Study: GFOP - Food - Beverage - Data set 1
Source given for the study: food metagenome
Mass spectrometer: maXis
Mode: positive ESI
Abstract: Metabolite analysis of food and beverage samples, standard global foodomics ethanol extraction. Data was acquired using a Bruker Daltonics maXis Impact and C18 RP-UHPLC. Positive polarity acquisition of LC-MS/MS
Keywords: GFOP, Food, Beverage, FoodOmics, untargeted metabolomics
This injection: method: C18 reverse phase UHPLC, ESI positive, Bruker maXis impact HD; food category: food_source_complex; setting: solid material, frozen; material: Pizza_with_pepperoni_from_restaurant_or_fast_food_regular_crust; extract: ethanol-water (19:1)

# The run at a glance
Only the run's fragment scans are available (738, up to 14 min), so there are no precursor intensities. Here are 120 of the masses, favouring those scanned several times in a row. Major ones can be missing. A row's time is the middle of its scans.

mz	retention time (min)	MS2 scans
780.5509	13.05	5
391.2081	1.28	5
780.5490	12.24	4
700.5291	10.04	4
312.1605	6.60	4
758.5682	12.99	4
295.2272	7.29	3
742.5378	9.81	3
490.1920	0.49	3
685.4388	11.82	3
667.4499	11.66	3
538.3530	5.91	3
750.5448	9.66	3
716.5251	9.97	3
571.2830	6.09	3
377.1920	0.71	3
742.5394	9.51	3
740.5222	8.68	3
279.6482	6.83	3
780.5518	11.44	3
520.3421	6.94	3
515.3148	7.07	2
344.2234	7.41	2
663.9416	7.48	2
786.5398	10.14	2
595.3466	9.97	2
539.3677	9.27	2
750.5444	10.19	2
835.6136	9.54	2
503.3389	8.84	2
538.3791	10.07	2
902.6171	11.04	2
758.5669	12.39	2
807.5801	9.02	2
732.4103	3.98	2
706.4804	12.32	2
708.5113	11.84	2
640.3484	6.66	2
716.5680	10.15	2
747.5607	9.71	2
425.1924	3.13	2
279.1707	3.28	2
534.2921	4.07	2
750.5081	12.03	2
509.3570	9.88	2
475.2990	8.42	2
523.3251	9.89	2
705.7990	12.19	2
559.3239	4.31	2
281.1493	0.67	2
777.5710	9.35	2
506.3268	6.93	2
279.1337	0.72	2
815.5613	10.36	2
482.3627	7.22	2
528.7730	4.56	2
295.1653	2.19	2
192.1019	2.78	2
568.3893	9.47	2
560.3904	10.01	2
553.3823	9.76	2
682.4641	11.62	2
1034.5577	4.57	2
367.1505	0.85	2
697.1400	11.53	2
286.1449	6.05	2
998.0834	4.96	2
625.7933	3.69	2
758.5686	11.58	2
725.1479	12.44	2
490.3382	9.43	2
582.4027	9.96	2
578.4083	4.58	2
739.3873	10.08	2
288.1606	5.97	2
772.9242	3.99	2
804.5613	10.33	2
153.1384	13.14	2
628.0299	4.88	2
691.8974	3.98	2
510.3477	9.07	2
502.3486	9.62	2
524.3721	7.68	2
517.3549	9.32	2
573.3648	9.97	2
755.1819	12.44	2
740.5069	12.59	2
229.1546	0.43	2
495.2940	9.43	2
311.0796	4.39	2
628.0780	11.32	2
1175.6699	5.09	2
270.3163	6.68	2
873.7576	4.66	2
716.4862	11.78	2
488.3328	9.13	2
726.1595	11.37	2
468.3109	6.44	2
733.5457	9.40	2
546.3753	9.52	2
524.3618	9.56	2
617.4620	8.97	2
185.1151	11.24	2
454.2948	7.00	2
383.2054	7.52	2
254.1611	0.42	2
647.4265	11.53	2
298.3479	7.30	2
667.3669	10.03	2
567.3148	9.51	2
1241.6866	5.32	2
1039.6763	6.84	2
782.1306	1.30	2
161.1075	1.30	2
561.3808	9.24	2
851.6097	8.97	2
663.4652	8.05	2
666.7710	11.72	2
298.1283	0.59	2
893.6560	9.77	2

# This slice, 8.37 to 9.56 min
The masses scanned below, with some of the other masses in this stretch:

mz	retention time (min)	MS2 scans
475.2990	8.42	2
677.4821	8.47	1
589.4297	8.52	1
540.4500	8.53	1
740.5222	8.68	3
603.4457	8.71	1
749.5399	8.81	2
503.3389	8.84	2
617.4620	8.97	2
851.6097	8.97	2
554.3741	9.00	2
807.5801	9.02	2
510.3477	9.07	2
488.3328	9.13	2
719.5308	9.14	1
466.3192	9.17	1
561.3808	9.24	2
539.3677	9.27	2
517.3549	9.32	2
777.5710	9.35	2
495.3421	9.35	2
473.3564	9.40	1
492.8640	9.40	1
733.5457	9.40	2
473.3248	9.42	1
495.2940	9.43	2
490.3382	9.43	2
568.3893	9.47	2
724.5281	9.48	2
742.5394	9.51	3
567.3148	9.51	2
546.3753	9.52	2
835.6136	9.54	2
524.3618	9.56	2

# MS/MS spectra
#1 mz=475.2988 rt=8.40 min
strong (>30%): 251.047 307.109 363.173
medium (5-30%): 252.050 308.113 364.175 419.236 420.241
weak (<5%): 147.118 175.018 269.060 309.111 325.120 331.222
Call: Ion C28H44O4P+, likely [M+H]+ of C28H43O4P; structure open. (p = 0.90). Class: Organic phosphoric acids and derivatives.
Peak formulas, by exact mass: 251.047 = C12H12O4P+; 307.109 = C16H20O4P+ (C12H24 lost); 363.173 = C20H28O4P+ (C8H16 lost); 419.236 = C24H36O4P+ (C4H8 lost)

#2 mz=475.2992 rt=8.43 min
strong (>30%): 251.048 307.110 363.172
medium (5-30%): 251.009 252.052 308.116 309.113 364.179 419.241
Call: Ion C28H44O4P+, likely [M+H]+ of C28H43O4P; structure open. (p = 0.90). Class: Organic phosphoric acids and derivatives.
Peak formulas, by exact mass: 307.110 = C16H20O4P+ (C12H24 lost); 363.172 = C20H28O4P+ (C8H16 lost)

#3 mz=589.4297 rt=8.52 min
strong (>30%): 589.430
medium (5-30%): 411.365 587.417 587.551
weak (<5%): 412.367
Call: Best ion formula, uncertain: C30H62NaO9+. This ion alone may not settle the call.

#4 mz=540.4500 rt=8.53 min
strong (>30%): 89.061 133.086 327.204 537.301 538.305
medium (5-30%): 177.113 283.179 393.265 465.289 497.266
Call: Tentatively CCCCCCCCCCCCCCOCCOCCOCCOCCOCCOCCOCCO or a related isomer (C28H58O8, [M+NH4]+). (p = 0.53).
Peak formulas, by exact mass: 327.204 = C14H31O8+

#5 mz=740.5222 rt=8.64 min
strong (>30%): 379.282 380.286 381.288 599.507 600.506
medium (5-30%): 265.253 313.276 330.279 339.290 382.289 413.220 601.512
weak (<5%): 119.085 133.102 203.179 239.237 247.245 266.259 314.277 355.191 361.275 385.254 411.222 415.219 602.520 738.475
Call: Lipid: PE 36:4 (C41H74NO8P, [M+H]+).
Peak formulas, by exact mass: 239.237 = C16H31O+; 265.253 = C18H33O+; 313.276 = C19H37O3+; 330.279 = C22H36NO+; 339.290 = C21H39O3+; 379.282 = C23H39O4+; 599.507 = C39H67O4+ (C2H8NO4P lost)

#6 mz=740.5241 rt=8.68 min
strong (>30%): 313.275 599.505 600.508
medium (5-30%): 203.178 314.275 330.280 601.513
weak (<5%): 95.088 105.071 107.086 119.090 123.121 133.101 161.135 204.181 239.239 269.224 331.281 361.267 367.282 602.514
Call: Level 3: PE 36:4 | C41H74NO8P | [M+H]+.
Peak formulas, by exact mass: 203.178 = C15H23+; 239.239 = C16H31O+; 313.275 = C19H37O3+; 330.280 = C22H36NO+; 599.505 = C39H67O4+ (C2H8NO4P lost); 600.508 = C35H71NO4P+ (C6H4O4 lost)

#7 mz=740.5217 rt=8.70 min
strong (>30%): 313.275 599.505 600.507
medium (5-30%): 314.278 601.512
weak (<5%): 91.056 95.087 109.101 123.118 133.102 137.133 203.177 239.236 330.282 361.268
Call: PE 36:4, C41H74NO8P, [M+H]+; phosphatidylethanolamine by its class-specific fragments. Only the total of carbons and double bonds is known.
Peak formulas, by exact mass: 239.236 = C16H31O+; 313.275 = C19H37O3+; 599.505 = C39H67O4+ (C2H8NO4P lost)

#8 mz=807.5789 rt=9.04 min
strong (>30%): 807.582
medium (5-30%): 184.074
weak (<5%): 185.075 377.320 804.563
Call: Best ion formula, uncertain: C46H81NO8P+. The selected precursor is its M+1 isotope peak. (p = 0.53)

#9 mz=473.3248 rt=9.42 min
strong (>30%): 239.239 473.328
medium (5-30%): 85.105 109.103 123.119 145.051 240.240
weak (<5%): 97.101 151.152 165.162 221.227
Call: Small ions: 123.119 C9H15+, 109.103 C8H13+, 97.101 C7H13+. Ranked ion formulas (unconfirmed): C29H45O5+, score 0.20; C24H45N2O7+, score 0.13. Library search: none.

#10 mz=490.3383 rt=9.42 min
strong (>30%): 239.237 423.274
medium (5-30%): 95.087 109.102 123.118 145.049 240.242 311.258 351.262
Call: Small ions: 123.118 C9H15+, 109.102 C8H13+, 95.087 C7H11+. No confident formula. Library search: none.

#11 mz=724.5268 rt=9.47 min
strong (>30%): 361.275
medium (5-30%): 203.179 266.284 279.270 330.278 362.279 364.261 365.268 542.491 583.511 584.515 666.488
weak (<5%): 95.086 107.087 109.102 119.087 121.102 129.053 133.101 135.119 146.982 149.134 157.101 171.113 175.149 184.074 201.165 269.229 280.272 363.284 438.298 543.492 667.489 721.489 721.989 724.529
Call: A weak lead: PE O-36:5, C41H74NO7P, [M+H]+. (p = 0.54).
Peak formulas, by exact mass: 121.102 = C9H13+; 133.101 = C10H13+; 184.074 = C5H15NO4P+; 203.179 = C15H23+; 266.284 = C18H36N+; 279.270 = C19H35O+; 361.275 = C23H37O3+; 364.261 = C18H39NO4P+; 365.268 = C22H37O4+; 438.298 = C21H45NO6P+; 583.511 = C39H67O3+ (C2H8NO4P lost); 666.488 = C38H69NO6P+ (C3H6O lost); 724.529 = C41H75NO7P+ precursor

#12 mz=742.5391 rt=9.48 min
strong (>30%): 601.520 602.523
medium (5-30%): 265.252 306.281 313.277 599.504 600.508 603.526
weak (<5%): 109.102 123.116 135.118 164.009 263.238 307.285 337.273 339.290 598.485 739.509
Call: PE 36:3, C41H76NO8P, [M+H]+; phosphatidylethanolamine by its class-specific fragments.
Peak formulas, by exact mass: 263.238 = C18H31O+; 265.252 = C18H33O+; 306.281 = C20H36NO+; 313.277 = C19H37O3+; 599.504 = C39H67O4+; 601.520 = C39H69O4+ (C2H8NO4P lost)

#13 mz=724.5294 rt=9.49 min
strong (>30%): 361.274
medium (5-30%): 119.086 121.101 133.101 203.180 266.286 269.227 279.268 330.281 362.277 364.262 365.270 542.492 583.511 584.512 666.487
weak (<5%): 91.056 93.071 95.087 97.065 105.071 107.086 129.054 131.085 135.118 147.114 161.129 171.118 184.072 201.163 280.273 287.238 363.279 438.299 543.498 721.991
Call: A weak lead: PE O-36:5, C41H74NO7P, [M+H]+. (p = 0.55).
Peak formulas, by exact mass: 119.086 = C9H11+; 121.101 = C9H13+; 129.054 = C6H9O3+; 133.101 = C10H13+; 135.118 = C10H15+; 184.072 = C5H15NO4P+; 203.180 = C15H23+; 266.286 = C18H36N+; 269.227 = C20H29+; 279.268 = C19H35O+; 330.281 = C22H36NO+; 361.274 = C23H37O3+; 365.270 = C22H37O4+; 583.511 = C39H67O3+ (C2H8NO4P lost); 666.487 = C38H69NO6P+ (C3H6O lost)

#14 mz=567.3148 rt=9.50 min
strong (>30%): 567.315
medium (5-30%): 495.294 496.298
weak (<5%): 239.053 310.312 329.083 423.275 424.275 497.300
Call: Ranked ion formulas (unconfirmed): C25H47N2O12+, score 0.09. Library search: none.

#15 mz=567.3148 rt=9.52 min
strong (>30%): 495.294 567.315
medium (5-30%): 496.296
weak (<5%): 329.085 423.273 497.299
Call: Ranked ion formulas (unconfirmed): C25H47N2O12+, score 0.08. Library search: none.

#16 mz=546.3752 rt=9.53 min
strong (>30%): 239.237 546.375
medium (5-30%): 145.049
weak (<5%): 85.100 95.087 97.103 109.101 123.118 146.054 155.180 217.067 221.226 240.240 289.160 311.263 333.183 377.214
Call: Small ions: 123.118 C9H15+, 95.087 C7H11+. No confident formula. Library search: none.

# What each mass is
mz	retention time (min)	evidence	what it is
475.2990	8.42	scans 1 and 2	probably C28H43O4P [M+H]+
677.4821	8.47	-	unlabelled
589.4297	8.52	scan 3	tentatively C30H62NaO9+
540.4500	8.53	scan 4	tentatively CCCCCCCCCCCCCCOCCOCCOCCOCCOCCOCCOCCO or an isomer, C28H58O8 [M+NH4]+, usually a lab contaminant
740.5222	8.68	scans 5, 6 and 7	PE 36:4, C41H74NO8P [M+H]+
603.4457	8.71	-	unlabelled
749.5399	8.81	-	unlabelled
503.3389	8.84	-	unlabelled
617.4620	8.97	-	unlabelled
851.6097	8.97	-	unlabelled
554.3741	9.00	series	probably a PEG-type polymer or detergent, in a series with steps of C2H4O
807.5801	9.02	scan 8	perhaps an isotope peak of C46H81NO8P+
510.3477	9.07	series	probably a PEG-type polymer or detergent, in a series with steps of C2H4O
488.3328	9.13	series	probably a PEG-type polymer or detergent, in a series with steps of C2H4O
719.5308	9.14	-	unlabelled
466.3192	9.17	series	probably a PEG-type polymer or detergent, in a series with steps of C2H4O
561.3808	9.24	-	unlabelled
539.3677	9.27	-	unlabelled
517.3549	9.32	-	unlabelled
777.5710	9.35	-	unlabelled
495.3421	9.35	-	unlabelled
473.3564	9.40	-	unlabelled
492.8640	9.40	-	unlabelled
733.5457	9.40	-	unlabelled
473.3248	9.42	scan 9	unlabelled
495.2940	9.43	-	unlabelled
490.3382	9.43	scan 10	unlabelled
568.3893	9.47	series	probably a PEG-type polymer or detergent, in a series with steps of C2H4O
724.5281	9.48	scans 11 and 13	tentatively PE O-36:5, C41H74NO7P [M+H]+
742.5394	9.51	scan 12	PE 36:3, C41H76NO8P [M+H]+
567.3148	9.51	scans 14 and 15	unlabelled
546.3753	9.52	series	probably a PEG-type polymer or detergent, in a series with steps of C2H4O
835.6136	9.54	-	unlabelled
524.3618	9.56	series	probably a PEG-type polymer or detergent, in a series with steps of C2H4O